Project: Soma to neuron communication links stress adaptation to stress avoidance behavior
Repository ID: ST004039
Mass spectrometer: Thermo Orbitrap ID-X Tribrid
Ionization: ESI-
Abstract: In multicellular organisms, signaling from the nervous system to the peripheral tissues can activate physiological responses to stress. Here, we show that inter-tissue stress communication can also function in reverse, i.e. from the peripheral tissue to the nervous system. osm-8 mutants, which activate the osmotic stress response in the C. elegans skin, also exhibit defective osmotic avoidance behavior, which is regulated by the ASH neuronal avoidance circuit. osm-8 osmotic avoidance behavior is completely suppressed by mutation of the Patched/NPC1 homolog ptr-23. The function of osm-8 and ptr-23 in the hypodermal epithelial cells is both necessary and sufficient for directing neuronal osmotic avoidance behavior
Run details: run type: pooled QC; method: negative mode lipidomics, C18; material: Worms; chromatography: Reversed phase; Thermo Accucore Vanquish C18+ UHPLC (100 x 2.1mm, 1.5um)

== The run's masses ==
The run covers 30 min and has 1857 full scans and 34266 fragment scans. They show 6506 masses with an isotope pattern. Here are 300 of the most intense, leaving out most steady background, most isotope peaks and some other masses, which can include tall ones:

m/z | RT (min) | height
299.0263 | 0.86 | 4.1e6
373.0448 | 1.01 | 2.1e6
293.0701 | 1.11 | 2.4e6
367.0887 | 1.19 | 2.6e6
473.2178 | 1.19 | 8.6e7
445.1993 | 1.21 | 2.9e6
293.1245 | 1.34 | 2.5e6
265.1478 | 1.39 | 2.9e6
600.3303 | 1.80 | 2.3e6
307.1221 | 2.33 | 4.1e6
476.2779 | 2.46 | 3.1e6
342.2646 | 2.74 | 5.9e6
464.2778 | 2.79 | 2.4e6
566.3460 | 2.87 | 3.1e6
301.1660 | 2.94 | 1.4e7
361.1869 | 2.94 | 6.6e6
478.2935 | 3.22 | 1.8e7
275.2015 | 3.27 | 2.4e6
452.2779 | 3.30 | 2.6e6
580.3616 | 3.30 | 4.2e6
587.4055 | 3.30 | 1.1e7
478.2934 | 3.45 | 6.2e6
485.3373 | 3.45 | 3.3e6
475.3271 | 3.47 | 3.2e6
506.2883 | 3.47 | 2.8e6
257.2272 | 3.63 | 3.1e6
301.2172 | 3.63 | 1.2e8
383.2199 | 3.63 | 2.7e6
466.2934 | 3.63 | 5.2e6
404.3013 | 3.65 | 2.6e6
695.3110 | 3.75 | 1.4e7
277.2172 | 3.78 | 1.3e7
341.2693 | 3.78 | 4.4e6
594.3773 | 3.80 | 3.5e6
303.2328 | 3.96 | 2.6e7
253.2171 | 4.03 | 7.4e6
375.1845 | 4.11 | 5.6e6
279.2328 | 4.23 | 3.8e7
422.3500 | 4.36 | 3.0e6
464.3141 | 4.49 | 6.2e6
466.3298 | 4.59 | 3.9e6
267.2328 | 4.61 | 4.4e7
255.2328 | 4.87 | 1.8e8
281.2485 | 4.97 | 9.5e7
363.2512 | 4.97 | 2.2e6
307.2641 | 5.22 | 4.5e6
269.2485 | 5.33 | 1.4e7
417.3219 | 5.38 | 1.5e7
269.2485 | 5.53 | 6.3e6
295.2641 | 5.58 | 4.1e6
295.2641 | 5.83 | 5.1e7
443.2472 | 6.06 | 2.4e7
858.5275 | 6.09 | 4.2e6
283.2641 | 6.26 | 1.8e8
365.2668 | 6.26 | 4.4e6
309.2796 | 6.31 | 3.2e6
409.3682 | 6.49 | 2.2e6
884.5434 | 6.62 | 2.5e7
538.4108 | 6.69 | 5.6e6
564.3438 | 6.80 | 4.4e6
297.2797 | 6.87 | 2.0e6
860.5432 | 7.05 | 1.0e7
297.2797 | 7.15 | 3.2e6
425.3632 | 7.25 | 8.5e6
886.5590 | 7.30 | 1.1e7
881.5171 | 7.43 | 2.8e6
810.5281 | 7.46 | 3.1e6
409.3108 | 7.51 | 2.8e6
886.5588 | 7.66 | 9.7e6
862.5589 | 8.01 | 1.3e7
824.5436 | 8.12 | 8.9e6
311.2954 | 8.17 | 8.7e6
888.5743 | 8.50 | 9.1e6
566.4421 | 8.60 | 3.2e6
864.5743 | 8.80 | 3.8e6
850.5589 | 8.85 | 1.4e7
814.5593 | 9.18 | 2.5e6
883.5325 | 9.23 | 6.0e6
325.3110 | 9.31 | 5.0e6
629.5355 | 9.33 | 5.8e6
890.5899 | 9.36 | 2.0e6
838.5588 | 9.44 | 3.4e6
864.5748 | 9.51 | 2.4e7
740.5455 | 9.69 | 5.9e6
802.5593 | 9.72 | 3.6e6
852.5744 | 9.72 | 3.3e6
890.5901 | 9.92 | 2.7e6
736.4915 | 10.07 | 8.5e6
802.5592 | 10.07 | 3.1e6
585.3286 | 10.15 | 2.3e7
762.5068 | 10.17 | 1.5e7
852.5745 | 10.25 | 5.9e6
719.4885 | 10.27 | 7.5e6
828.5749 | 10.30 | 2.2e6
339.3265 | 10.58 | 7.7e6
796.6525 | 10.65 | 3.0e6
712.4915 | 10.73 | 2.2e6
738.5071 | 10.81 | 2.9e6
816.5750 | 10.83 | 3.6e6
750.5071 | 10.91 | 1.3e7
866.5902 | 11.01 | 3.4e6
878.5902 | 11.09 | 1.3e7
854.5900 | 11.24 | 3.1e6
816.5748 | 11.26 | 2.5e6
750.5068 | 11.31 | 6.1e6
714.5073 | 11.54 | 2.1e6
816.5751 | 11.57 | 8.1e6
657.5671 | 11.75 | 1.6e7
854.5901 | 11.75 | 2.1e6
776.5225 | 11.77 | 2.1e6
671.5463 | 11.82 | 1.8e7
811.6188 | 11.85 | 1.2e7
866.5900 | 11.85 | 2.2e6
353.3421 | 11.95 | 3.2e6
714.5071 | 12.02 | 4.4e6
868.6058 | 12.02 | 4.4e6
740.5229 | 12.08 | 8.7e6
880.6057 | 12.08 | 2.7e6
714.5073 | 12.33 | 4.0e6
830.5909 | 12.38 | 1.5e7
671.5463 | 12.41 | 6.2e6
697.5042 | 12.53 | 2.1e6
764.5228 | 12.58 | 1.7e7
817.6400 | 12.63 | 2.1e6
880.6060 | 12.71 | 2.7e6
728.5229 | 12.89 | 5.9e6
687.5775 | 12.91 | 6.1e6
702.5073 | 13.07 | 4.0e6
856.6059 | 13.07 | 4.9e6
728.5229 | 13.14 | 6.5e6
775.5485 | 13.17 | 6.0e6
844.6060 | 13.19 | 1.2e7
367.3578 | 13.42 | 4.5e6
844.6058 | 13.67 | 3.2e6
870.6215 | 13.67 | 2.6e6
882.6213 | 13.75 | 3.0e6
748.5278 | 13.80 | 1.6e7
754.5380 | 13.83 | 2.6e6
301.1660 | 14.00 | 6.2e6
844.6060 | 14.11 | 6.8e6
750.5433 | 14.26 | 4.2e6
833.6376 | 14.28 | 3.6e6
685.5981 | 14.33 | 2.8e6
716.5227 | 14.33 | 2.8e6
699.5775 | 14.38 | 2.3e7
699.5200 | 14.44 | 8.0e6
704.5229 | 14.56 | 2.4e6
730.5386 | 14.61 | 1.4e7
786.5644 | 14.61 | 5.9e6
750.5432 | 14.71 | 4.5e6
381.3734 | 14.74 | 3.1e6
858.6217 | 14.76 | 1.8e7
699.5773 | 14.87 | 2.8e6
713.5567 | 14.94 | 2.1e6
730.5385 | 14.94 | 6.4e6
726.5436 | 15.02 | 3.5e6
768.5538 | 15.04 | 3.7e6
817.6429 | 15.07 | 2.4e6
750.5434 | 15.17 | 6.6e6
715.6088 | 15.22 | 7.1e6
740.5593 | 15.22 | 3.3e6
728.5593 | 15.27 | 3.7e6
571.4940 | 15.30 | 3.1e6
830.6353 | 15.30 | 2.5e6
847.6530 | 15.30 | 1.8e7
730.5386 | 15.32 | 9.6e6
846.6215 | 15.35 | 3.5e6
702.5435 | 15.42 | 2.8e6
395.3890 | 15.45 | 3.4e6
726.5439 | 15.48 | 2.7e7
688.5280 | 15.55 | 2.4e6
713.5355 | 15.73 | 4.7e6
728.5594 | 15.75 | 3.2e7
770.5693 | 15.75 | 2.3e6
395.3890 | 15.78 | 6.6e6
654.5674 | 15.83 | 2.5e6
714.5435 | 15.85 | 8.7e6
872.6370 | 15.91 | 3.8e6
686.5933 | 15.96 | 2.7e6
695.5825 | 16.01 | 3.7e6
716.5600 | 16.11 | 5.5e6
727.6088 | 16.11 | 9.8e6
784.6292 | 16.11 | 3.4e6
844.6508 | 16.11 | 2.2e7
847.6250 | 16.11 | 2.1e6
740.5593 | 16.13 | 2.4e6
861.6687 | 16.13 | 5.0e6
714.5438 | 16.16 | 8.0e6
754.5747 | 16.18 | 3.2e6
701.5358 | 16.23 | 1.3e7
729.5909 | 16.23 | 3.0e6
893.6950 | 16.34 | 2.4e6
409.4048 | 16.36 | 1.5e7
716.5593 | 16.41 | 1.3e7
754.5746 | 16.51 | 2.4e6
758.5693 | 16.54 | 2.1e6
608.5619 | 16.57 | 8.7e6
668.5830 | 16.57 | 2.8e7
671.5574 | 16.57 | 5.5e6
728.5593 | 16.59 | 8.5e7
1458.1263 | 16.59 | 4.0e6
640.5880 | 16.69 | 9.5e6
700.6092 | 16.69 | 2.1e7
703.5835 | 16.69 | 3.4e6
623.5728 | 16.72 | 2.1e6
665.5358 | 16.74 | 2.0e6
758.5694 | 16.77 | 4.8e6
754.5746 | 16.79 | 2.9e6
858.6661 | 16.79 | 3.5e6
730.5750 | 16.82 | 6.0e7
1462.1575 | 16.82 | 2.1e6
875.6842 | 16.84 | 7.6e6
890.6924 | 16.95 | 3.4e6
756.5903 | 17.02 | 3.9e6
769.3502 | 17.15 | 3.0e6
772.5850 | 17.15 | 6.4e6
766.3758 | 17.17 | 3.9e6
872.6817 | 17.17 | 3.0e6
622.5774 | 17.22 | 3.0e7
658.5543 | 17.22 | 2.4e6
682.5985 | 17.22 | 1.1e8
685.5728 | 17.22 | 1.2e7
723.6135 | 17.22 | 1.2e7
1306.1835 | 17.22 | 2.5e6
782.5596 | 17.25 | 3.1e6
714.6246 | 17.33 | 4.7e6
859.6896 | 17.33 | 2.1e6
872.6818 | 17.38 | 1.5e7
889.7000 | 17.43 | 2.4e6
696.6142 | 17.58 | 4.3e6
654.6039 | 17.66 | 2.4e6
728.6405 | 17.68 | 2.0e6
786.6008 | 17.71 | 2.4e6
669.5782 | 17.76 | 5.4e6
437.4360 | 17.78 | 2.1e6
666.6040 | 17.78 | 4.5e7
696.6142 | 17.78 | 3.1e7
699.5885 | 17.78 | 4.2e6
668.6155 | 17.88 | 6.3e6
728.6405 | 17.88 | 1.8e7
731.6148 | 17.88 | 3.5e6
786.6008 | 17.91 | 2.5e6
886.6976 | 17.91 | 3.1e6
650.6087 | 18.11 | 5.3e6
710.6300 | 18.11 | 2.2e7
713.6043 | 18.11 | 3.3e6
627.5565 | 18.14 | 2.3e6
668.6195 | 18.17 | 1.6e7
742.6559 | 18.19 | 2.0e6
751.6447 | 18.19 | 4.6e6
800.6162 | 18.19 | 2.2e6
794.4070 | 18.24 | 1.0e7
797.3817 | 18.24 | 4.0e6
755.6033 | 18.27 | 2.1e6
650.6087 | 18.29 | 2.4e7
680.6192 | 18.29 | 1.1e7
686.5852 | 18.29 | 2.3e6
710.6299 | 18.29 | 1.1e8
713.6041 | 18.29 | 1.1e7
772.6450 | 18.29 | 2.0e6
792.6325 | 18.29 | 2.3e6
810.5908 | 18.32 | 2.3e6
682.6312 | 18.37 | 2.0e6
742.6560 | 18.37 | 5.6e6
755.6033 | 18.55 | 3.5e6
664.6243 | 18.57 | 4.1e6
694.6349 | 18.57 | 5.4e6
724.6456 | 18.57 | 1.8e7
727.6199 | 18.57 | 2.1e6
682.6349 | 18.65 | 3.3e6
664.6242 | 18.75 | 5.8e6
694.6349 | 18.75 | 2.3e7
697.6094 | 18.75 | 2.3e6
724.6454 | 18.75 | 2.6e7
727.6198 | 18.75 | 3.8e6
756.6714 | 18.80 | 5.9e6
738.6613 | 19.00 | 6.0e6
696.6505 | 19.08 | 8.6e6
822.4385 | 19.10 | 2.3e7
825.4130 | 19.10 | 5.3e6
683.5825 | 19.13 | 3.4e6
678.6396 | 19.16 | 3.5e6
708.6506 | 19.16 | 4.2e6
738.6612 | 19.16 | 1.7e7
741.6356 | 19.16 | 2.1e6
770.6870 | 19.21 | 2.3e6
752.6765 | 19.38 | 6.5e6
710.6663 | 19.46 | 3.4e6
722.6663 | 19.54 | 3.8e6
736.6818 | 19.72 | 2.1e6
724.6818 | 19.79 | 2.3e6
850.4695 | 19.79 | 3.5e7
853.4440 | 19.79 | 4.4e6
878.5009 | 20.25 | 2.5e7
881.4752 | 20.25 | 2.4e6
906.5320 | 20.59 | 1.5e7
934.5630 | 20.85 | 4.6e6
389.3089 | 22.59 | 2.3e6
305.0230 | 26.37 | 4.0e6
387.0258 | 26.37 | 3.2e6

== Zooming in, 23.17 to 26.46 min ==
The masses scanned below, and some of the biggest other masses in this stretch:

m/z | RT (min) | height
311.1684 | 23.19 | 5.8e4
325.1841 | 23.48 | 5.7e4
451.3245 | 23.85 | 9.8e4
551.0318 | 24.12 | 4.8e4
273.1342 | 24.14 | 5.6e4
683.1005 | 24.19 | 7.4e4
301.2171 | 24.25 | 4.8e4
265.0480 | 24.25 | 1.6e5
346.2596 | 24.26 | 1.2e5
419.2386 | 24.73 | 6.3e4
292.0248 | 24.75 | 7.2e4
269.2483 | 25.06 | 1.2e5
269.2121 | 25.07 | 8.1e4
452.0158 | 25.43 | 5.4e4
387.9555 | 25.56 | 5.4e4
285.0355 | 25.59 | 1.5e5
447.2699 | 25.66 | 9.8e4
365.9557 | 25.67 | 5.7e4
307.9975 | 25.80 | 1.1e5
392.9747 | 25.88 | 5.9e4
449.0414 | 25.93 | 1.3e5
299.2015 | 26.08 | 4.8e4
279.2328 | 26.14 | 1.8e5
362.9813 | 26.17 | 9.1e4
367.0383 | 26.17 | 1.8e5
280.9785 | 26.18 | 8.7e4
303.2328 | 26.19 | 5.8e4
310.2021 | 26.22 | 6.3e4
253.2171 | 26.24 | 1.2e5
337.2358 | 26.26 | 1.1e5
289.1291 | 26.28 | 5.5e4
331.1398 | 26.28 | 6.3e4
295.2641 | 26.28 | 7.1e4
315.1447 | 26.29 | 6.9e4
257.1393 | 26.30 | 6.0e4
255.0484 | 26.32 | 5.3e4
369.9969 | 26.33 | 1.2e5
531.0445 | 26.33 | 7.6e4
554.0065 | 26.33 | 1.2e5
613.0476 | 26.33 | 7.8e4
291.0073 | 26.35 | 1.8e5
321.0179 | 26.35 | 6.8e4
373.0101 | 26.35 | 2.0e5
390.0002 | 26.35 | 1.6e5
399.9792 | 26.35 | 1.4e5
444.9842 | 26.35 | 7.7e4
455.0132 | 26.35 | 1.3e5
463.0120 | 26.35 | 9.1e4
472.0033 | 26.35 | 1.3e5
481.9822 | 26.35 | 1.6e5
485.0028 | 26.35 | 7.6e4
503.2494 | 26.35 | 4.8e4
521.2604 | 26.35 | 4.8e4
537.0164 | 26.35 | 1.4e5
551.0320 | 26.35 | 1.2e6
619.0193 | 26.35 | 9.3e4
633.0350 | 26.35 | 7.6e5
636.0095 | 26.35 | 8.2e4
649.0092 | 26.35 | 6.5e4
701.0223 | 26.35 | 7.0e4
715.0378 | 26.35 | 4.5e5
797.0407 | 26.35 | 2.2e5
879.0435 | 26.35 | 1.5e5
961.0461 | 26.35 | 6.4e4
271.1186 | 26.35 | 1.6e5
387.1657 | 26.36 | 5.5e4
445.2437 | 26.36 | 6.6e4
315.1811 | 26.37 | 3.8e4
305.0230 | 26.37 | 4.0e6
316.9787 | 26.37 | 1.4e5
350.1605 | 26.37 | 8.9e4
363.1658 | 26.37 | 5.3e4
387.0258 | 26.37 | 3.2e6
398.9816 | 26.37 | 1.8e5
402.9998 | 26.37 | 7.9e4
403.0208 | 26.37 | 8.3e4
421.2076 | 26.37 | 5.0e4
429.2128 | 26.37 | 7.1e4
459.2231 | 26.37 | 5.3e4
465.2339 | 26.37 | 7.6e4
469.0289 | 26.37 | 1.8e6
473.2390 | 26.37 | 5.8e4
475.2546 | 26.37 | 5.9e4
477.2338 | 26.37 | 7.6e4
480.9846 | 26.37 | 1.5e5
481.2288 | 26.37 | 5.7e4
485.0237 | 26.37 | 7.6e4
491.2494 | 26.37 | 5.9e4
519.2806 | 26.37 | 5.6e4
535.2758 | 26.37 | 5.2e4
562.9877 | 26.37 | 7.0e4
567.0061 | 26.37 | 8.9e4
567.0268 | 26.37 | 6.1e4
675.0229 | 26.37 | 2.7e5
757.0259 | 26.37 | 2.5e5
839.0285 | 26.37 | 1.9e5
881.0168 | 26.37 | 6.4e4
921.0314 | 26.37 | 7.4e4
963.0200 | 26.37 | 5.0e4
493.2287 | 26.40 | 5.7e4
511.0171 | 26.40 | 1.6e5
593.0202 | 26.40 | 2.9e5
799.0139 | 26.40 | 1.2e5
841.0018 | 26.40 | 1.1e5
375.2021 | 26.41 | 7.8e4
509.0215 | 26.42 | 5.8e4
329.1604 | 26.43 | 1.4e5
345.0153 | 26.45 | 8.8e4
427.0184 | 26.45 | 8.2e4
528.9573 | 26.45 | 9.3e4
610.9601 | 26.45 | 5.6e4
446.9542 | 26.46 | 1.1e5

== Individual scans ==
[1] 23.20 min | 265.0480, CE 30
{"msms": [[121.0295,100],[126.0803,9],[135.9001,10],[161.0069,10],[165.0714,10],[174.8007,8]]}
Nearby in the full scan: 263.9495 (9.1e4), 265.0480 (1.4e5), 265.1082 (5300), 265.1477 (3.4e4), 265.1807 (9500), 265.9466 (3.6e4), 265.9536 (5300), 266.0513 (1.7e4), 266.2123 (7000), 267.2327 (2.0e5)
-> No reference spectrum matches. Tentative formulas, best first: C9H14O7P- 0.37.

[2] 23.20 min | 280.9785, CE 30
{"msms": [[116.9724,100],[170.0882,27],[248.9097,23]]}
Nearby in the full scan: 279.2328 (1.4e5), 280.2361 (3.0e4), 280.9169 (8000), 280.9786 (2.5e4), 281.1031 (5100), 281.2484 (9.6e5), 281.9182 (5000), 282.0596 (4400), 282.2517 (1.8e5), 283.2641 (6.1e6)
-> Reads as salt cluster ion (C6H9O6ClNa3-). A better scan would help confirm this. Estimated probability 0.93. The spectrum may be mixed.

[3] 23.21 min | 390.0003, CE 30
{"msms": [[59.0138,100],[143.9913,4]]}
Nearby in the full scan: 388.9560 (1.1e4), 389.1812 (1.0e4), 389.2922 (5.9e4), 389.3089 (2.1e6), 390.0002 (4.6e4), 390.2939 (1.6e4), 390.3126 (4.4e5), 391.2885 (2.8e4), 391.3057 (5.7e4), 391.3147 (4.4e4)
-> Reads as salt cluster ion (C8H12NO11Na4-). Estimated probability 0.97. The spectrum may be mixed.

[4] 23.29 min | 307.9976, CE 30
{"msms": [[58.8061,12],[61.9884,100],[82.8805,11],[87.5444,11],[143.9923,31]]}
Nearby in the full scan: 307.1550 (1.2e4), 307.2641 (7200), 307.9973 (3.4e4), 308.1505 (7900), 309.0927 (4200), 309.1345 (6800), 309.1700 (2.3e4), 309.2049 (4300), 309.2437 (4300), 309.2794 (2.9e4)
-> Reads as salt cluster ion (C6H9NO9Na3-). Estimated probability 0.95.

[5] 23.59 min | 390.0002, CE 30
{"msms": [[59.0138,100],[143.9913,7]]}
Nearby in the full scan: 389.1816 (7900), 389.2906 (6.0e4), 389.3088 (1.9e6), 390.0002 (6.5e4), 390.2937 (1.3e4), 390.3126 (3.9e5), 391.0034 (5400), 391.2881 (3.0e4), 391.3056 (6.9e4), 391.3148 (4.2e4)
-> Reads as salt cluster ion (C8H12NO11Na4-). Estimated probability 0.97. The spectrum may be mixed.

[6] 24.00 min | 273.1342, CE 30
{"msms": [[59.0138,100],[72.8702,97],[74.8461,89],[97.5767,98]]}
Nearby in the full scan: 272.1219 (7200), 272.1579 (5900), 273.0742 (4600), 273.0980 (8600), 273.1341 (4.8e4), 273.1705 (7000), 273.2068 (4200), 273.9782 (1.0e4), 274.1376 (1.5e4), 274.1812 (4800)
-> Ion formula C13H21O6-; adduct and structure open. A better scan would help confirm this. Some main peaks are unassigned, so the spectrum may be mixed.

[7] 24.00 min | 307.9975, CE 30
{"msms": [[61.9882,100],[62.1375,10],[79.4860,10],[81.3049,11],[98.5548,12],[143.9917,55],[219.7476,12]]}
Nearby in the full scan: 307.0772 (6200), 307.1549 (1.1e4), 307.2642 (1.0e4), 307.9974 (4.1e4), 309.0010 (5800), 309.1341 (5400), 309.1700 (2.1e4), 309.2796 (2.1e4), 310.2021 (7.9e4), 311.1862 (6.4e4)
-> Reads as salt cluster ion (C6H9NO9Na3-). A better scan would help confirm this. Estimated probability 0.94.

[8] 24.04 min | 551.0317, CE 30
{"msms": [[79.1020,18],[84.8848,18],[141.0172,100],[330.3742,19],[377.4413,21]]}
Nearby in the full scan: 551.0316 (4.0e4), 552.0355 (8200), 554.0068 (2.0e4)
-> Reads as salt cluster ion (C14H21O14Na6-). A better scan would help confirm this. Estimated probability 0.92.

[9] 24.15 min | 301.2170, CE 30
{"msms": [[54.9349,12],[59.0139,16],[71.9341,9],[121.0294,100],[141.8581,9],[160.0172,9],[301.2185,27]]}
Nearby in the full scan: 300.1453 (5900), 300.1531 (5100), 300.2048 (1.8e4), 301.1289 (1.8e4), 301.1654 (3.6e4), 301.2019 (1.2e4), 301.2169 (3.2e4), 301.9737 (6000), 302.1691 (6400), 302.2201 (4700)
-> Ion formula C20H29O2-; adduct and structure open. Estimated probability 0.93.
Peaks: m/z 59.0139 C2H3O2-; m/z 121.0294 C7H5O2-; m/z 301.2185 C20H29O2- precursor

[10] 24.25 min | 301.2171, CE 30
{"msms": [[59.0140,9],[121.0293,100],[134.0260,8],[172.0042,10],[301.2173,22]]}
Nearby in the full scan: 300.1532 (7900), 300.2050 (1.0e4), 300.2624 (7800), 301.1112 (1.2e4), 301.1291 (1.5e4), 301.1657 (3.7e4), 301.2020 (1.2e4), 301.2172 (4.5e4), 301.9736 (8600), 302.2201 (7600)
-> Ion formula C20H29O2-; adduct and structure open. Estimated probability 0.97.
Peaks: m/z 59.0140 C2H3O2-; m/z 121.0293 C7H5O2-; m/z 301.2173 C20H29O2- precursor

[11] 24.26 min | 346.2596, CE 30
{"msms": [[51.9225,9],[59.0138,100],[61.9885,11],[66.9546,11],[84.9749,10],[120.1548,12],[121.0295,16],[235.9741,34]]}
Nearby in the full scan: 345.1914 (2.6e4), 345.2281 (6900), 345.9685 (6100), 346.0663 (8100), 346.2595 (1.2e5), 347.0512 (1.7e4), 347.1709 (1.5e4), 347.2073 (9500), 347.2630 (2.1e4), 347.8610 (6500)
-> Ion formula C18H36NO5-; adduct and structure open. Estimated probability 0.98.
Peaks: m/z 59.0138 C2H3O2-; m/z 121.0295 C7H5O2-

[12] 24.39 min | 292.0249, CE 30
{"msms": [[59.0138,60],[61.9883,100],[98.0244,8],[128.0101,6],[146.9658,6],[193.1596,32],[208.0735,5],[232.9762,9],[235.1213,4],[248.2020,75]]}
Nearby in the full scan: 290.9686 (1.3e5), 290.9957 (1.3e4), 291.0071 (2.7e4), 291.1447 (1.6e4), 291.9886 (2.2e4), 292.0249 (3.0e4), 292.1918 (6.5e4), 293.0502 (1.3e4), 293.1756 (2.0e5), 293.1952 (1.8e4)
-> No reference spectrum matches. No formula scored well. The spectrum may be mixed.

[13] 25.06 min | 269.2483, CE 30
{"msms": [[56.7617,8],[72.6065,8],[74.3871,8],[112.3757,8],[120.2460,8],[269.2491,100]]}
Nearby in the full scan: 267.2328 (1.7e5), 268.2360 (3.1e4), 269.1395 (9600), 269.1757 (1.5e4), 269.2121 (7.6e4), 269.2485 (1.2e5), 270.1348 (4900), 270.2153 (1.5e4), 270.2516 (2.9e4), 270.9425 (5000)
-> Ion formula C17H33O2-; adduct and structure open. A better scan would help confirm this.

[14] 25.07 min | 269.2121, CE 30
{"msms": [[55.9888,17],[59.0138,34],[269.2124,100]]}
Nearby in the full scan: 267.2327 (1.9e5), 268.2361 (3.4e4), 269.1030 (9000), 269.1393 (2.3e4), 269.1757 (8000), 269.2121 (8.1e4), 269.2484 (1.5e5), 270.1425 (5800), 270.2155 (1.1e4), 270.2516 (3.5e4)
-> Ion formula probably C16H29O3-. A better scan would help confirm this. Estimated probability 0.83. The spectrum may be mixed.
Peaks: m/z 59.0138 C2H3O2-; m/z 269.2124 C16H29O3- precursor

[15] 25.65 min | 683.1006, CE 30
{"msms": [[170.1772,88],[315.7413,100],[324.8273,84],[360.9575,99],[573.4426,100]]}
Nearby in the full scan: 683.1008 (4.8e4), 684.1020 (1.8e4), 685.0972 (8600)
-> Likely inorganic or metal-containing ion. Estimated probability 0.65.

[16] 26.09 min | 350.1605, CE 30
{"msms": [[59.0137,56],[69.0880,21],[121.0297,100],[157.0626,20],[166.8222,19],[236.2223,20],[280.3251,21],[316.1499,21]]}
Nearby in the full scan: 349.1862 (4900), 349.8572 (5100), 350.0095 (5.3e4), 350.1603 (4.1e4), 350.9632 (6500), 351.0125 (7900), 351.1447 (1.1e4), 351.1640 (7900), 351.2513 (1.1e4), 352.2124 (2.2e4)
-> Ion formula C18H24NO6-; adduct and structure open. Estimated probability 0.96.
Peaks: m/z 59.0137 C2H3O2-; m/z 121.0297 C7H5O2-

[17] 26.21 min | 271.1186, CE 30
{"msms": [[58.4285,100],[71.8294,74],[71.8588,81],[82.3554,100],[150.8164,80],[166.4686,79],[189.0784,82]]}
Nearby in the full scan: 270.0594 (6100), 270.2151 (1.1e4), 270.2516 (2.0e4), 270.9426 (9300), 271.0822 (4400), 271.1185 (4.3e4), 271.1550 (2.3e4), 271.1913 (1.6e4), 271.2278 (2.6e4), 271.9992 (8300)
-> Ion formula probably C13H19O6-. A better scan would help confirm this. Some main peaks are unassigned, so the spectrum may be mixed. The spectrum may be mixed.

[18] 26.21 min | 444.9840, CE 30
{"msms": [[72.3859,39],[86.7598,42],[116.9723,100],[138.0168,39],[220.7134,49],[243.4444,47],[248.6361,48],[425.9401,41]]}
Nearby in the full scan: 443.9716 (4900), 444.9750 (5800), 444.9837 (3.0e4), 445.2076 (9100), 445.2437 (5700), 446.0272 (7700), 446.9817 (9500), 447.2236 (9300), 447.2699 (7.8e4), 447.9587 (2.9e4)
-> Likely inorganic or metal-containing ion. A better scan would help confirm this. Estimated probability 0.78.

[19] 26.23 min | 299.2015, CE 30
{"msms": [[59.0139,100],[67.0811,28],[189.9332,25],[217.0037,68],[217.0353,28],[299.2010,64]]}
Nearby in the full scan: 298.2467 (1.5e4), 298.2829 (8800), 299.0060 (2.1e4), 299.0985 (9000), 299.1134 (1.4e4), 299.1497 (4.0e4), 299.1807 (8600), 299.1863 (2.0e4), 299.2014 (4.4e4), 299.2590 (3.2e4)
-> Ion formula probably C20H27O2-. A better scan would help confirm this. The spectrum may be mixed.

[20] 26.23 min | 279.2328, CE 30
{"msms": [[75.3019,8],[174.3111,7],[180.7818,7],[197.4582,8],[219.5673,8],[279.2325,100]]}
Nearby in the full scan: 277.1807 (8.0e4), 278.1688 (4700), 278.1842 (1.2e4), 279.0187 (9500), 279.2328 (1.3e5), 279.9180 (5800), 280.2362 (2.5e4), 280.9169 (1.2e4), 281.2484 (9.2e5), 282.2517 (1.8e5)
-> Ion formula C18H31O2-; adduct and structure open. A better scan would help confirm this.

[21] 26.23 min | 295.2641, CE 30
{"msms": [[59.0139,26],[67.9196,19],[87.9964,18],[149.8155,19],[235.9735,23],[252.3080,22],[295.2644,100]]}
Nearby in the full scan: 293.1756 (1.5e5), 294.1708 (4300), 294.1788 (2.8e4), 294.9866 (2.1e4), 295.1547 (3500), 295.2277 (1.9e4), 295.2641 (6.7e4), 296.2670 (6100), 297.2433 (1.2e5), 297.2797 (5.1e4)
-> Ion formula probably C19H35O2-. A better scan would help confirm this.

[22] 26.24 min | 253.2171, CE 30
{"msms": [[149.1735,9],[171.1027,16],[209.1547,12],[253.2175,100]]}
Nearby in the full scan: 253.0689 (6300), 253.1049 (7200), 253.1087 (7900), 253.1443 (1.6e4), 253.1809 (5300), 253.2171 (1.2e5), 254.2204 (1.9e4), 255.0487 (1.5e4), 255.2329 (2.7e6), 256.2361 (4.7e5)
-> Likely formula C16H30O2 ([M-H]-, ion C16H29O2-).

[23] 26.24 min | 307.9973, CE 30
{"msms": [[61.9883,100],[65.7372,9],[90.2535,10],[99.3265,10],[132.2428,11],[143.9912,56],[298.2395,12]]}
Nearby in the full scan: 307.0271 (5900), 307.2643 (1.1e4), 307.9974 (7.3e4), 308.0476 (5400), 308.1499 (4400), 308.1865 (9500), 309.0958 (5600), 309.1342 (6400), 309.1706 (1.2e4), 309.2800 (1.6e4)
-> Reads as salt cluster ion (C6H9NO9Na3-). A better scan would help confirm this. Estimated probability 0.95.

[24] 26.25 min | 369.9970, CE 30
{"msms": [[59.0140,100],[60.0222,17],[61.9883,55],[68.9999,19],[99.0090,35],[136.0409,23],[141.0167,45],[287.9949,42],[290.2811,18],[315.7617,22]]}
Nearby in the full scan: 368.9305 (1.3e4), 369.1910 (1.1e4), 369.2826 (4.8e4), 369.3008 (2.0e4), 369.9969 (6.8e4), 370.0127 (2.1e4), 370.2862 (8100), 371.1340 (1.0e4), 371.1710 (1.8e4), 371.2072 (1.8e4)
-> Ion formula probably C13H6F6NO3S-. A better scan would help confirm this. Estimated probability 0.77. The spectrum may be mixed.
Peaks: m/z 59.0140 C2H3O2-; m/z 136.0409 C7H6NO2-; m/z 141.0167 C4H4F3O2-; m/z 287.9949 C11H5F3NO3S- (C2HF3 lost)

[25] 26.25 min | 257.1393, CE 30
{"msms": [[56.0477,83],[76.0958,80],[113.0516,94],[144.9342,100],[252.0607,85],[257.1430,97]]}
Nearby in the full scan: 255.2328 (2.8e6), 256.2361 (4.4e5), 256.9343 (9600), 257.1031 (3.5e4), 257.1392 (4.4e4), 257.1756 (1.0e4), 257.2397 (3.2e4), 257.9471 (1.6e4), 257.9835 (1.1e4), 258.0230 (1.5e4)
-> Ion formula probably C13H21O5-. A better scan would help confirm this. The spectrum may be mixed.

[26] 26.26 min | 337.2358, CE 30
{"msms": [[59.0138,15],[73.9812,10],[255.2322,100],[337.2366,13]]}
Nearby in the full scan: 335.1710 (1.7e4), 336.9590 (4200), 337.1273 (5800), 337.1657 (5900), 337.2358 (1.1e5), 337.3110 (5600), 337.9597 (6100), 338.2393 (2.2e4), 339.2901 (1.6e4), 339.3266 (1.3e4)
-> Ion formula probably C18H34NaO4-. This ion alone may not settle the call. Estimated probability 0.86.
Peaks: m/z 59.0138 C2H3O2-; m/z 255.2322 C16H31O2- (C2H3NaO2 lost); m/z 337.2366 C18H34NaO4- precursor

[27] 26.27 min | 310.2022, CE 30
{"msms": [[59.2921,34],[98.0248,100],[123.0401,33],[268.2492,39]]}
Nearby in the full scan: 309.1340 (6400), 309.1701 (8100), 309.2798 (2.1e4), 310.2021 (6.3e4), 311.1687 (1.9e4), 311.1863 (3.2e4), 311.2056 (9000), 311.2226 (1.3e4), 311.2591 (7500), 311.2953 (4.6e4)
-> Ion formula probably C17H28NO4-. Some main peaks are unassigned, so the spectrum may be mixed.

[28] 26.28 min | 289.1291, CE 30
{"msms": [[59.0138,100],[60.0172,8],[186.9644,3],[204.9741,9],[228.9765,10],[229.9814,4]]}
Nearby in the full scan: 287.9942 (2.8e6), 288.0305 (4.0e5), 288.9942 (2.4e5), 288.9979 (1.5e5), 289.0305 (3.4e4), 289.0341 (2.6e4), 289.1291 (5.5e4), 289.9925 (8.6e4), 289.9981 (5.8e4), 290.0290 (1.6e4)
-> Ion formula C13H21O7-; adduct and structure open. A better scan would help confirm this. Estimated probability 0.90. The spectrum may be mixed.
Peaks: m/z 59.0138 C2H3O2-

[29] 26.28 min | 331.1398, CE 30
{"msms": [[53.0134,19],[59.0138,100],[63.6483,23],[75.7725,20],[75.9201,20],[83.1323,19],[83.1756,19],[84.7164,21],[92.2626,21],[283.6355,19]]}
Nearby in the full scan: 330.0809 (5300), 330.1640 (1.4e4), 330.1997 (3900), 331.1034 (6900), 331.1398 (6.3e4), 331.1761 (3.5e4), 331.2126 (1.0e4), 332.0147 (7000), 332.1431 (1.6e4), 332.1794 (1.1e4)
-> Ion formula probably C15H23O8-. A better scan would help confirm this. Some main peaks are unassigned, so the spectrum may be mixed.

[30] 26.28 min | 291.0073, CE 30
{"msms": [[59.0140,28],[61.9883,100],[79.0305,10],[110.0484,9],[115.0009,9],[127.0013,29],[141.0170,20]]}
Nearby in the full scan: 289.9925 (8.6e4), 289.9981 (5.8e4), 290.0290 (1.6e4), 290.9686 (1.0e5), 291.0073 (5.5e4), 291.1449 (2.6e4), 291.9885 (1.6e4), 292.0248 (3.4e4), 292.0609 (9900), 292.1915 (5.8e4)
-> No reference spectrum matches. Tentative formulas, best first: C12H7N2O5S- 0.09. The spectrum may be mixed.

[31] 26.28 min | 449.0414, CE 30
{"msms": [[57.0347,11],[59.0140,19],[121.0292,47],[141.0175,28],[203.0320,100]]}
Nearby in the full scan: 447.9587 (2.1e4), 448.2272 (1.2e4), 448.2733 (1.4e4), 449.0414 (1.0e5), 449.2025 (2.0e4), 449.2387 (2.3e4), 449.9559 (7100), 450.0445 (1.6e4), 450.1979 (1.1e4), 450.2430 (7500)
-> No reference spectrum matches. No formula scored well.

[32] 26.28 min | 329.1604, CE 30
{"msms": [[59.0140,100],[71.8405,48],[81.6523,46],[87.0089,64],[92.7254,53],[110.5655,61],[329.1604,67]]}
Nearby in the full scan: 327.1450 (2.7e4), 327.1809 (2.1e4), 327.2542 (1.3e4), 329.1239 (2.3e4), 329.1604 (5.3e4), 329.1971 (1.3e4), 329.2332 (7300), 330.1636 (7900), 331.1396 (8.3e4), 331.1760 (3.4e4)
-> Ion formula probably C16H25O7-.

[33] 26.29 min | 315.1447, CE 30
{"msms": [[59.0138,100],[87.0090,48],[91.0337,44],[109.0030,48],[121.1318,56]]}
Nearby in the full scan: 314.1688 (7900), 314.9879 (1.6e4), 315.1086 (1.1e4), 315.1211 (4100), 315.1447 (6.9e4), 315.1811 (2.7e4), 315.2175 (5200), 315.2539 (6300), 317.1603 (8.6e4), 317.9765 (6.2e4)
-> Ion formula probably C15H23O7-. A better scan would help confirm this. Estimated probability 0.83. The spectrum may be mixed.
Peaks: m/z 59.0138 C2H3O2-; m/z 87.0090 C3H3O3-

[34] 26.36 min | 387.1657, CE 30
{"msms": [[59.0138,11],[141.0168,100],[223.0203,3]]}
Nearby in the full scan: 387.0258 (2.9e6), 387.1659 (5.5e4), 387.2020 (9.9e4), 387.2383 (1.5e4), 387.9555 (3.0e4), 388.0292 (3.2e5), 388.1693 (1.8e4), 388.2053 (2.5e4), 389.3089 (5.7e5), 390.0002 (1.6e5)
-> Ion formula probably C18H27O9-. This ion alone may not settle the call. Some main peaks are unassigned, so the spectrum may be mixed. The spectrum may be mixed.

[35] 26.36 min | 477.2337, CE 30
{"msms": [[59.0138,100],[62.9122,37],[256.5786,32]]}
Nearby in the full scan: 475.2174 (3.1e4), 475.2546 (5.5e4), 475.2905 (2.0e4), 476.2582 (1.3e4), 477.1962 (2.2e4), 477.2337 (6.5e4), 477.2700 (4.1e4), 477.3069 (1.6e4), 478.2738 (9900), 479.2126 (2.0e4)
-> Ion formula probably C22H37O11-. A better scan would help confirm this. Estimated probability 0.76. The spectrum may be mixed.
Peaks: m/z 59.0138 C2H3O2-

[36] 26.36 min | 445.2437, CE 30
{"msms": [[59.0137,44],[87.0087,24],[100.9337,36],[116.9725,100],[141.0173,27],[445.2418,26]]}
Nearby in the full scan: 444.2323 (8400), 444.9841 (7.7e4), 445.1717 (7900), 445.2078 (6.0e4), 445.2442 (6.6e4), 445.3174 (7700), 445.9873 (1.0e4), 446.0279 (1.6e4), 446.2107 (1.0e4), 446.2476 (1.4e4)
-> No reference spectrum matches. No formula scored well. The spectrum may be mixed.

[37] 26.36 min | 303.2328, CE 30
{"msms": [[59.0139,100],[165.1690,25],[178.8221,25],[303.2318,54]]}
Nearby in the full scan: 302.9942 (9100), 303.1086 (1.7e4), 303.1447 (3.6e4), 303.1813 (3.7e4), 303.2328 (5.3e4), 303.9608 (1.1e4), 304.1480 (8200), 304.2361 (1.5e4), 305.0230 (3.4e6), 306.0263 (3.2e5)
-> Ion formula C20H31O2-; adduct and structure open. A better scan would help confirm this. Estimated probability 0.92. The spectrum may be mixed.
Peaks: m/z 59.0139 C2H3O2-; m/z 303.2318 C20H31O2- precursor

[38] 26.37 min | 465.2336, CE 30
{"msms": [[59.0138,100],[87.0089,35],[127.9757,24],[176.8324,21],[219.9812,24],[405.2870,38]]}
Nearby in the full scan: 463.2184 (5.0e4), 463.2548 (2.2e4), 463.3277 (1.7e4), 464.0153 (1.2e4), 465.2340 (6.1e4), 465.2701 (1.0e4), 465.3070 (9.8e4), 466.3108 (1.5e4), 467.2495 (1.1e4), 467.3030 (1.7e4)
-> Ion formula probably C21H37O11-. A better scan would help confirm this. Estimated probability 0.80. The spectrum may be mixed.
Peaks: m/z 59.0138 C2H3O2-; m/z 87.0089 C3H3O3-; m/z 127.9757 C4O5-•

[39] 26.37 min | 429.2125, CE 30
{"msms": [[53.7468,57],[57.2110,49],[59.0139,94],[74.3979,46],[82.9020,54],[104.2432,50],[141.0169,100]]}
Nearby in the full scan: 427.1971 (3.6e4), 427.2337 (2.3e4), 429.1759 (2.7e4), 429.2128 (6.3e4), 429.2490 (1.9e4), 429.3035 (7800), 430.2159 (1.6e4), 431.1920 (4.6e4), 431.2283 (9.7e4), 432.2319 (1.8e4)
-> Ion formula probably C21H33O9-. This ion alone may not settle the call. Some main peaks are unassigned, so the spectrum may be mixed.

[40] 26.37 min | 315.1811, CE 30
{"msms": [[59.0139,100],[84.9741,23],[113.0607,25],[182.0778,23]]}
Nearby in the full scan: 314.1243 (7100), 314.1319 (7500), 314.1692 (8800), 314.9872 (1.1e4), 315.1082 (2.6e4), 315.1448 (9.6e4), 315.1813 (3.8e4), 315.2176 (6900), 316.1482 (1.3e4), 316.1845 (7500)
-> Ion formula probably C16H27O6-. Estimated probability 0.85. The spectrum may be mixed.
Peaks: m/z 59.0139 C2H3O2-; m/z 113.0607 C6H9O2-

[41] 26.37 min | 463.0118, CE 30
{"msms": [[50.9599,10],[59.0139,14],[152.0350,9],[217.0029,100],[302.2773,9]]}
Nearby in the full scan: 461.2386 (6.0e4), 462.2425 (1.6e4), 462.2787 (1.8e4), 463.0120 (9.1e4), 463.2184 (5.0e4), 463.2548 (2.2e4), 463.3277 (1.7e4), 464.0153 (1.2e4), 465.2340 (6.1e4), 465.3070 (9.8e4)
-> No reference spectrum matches. No formula scored well. The spectrum may be mixed.

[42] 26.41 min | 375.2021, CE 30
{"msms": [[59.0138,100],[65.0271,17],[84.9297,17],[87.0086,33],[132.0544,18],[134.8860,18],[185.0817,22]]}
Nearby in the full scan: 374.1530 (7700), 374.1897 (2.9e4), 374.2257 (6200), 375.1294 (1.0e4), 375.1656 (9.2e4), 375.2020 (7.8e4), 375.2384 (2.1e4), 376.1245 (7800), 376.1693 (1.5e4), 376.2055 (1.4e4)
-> Ion formula C18H31O8-; adduct and structure open. Estimated probability 0.96.
Peaks: m/z 59.0138 C2H3O2-; m/z 87.0086 C3H3O3-; m/z 185.0817 C9H13O4-

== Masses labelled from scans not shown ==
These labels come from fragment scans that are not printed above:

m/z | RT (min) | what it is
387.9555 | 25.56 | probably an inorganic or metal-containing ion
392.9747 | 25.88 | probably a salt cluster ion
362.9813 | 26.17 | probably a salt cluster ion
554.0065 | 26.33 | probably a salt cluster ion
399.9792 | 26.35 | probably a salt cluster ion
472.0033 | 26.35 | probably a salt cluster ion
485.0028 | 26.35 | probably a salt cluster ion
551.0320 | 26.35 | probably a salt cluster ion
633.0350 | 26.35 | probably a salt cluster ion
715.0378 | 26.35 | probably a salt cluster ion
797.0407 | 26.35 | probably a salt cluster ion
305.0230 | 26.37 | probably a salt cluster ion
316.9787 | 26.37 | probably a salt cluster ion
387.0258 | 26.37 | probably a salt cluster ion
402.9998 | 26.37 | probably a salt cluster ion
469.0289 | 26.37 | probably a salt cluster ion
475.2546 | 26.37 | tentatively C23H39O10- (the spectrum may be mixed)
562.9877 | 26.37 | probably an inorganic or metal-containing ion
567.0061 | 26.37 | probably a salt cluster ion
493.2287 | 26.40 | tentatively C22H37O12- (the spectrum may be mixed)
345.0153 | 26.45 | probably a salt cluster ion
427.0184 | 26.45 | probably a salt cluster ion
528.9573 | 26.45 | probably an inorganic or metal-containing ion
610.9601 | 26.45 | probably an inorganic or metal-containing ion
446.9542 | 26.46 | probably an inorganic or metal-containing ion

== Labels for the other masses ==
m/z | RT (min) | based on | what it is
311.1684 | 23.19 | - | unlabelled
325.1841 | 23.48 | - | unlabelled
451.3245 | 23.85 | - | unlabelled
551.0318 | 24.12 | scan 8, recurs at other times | probably a salt cluster ion (perhaps background, or a peak's tail)
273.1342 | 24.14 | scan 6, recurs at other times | probably C13H21O6- (the spectrum may be mixed) (perhaps background, or a peak's tail)
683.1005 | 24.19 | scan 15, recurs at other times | probably an inorganic or metal-containing ion (perhaps background, or a peak's tail)
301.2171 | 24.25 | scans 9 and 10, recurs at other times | C20H29O2- (perhaps background, or a peak's tail)
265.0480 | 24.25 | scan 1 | unlabelled
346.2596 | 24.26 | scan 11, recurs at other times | C18H36NO5- (perhaps background, or a peak's tail)
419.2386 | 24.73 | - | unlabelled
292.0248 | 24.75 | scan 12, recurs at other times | unlabelled (perhaps background, or a peak's tail)
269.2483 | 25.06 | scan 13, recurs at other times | probably C17H33O2- (perhaps background, or a peak's tail)
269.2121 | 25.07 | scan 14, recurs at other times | tentatively C16H29O3- (the spectrum may be mixed) (perhaps background, or a peak's tail)
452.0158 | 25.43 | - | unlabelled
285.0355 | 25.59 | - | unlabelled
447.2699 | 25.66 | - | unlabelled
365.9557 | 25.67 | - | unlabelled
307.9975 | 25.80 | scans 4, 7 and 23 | probably a salt cluster ion
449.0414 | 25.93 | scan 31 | unlabelled
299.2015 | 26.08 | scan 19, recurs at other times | tentatively C20H27O2- (the spectrum may be mixed) (perhaps background, or a peak's tail)
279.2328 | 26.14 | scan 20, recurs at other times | probably C18H31O2- (perhaps background, or a peak's tail)
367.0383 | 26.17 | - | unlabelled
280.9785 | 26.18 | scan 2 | probably a salt cluster ion
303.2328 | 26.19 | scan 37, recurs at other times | probably C20H31O2- (the spectrum may be mixed) (perhaps background, or a peak's tail)
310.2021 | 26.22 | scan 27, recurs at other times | tentatively C17H28NO4- (the spectrum may be mixed) (perhaps background, or a peak's tail)
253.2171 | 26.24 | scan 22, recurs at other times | probably C16H30O2 [M-H]- (perhaps background, or a peak's tail)
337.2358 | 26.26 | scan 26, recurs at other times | tentatively C18H34NaO4- (perhaps background, or a peak's tail)
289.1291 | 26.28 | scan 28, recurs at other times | probably C13H21O7- (the spectrum may be mixed) (perhaps background, or a peak's tail)
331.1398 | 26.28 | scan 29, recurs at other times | tentatively C15H23O8- (the spectrum may be mixed) (perhaps background, or a peak's tail)
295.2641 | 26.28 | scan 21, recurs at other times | tentatively C19H35O2- (perhaps background, or a peak's tail)
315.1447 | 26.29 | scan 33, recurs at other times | tentatively C15H23O7- (the spectrum may be mixed) (perhaps background, or a peak's tail)
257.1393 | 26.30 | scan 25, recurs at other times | tentatively C13H21O5- (the spectrum may be mixed) (perhaps background, or a peak's tail)
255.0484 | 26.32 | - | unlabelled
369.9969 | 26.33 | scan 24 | tentatively C13H6F6NO3S- (the spectrum may be mixed)
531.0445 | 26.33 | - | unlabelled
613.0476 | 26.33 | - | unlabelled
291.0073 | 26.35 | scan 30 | unlabelled
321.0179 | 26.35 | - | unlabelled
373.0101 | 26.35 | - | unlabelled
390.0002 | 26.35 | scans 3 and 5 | probably a salt cluster ion
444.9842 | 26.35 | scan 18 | probably an inorganic or metal-containing ion
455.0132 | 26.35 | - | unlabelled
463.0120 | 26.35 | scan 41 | unlabelled
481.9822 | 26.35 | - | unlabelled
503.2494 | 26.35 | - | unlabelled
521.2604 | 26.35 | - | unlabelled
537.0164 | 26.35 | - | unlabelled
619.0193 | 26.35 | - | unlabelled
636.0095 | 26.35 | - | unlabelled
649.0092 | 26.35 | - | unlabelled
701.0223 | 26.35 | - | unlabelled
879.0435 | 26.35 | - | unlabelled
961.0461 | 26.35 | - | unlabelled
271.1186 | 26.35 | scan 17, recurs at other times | tentatively C13H19O6- (the spectrum may be mixed) (perhaps background, or a peak's tail)
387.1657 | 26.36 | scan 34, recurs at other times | tentatively C18H27O9- (the spectrum may be mixed) (perhaps background, or a peak's tail)
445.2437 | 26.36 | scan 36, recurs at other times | unlabelled (perhaps background, or a peak's tail)
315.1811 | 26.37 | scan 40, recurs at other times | tentatively C16H27O6- (the spectrum may be mixed) (perhaps background, or a peak's tail)
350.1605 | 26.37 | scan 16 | C18H24NO6-
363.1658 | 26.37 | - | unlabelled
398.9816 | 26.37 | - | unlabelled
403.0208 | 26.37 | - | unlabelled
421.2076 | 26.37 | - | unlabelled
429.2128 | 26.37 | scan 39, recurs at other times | tentatively C21H33O9- (the spectrum may be mixed) (perhaps background, or a peak's tail)
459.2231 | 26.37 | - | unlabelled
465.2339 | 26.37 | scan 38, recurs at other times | tentatively C21H37O11- (the spectrum may be mixed) (perhaps background, or a peak's tail)
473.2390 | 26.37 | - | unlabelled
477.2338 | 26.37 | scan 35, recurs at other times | tentatively C22H37O11- (the spectrum may be mixed) (perhaps background, or a peak's tail)
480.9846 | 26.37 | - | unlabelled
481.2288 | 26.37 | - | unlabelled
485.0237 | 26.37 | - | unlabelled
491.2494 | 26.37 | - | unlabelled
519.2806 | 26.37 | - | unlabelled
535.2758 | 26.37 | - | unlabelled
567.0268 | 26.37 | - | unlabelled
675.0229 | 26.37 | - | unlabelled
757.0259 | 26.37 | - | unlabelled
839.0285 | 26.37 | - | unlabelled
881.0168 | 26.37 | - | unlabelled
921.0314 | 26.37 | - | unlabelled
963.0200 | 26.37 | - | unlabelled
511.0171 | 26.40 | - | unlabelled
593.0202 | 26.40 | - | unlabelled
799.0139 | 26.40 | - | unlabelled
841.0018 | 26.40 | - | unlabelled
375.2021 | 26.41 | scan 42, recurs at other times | C18H31O8- (perhaps background, or a peak's tail)
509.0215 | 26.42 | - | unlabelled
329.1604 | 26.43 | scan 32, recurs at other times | tentatively C16H25O7- (perhaps background, or a peak's tail)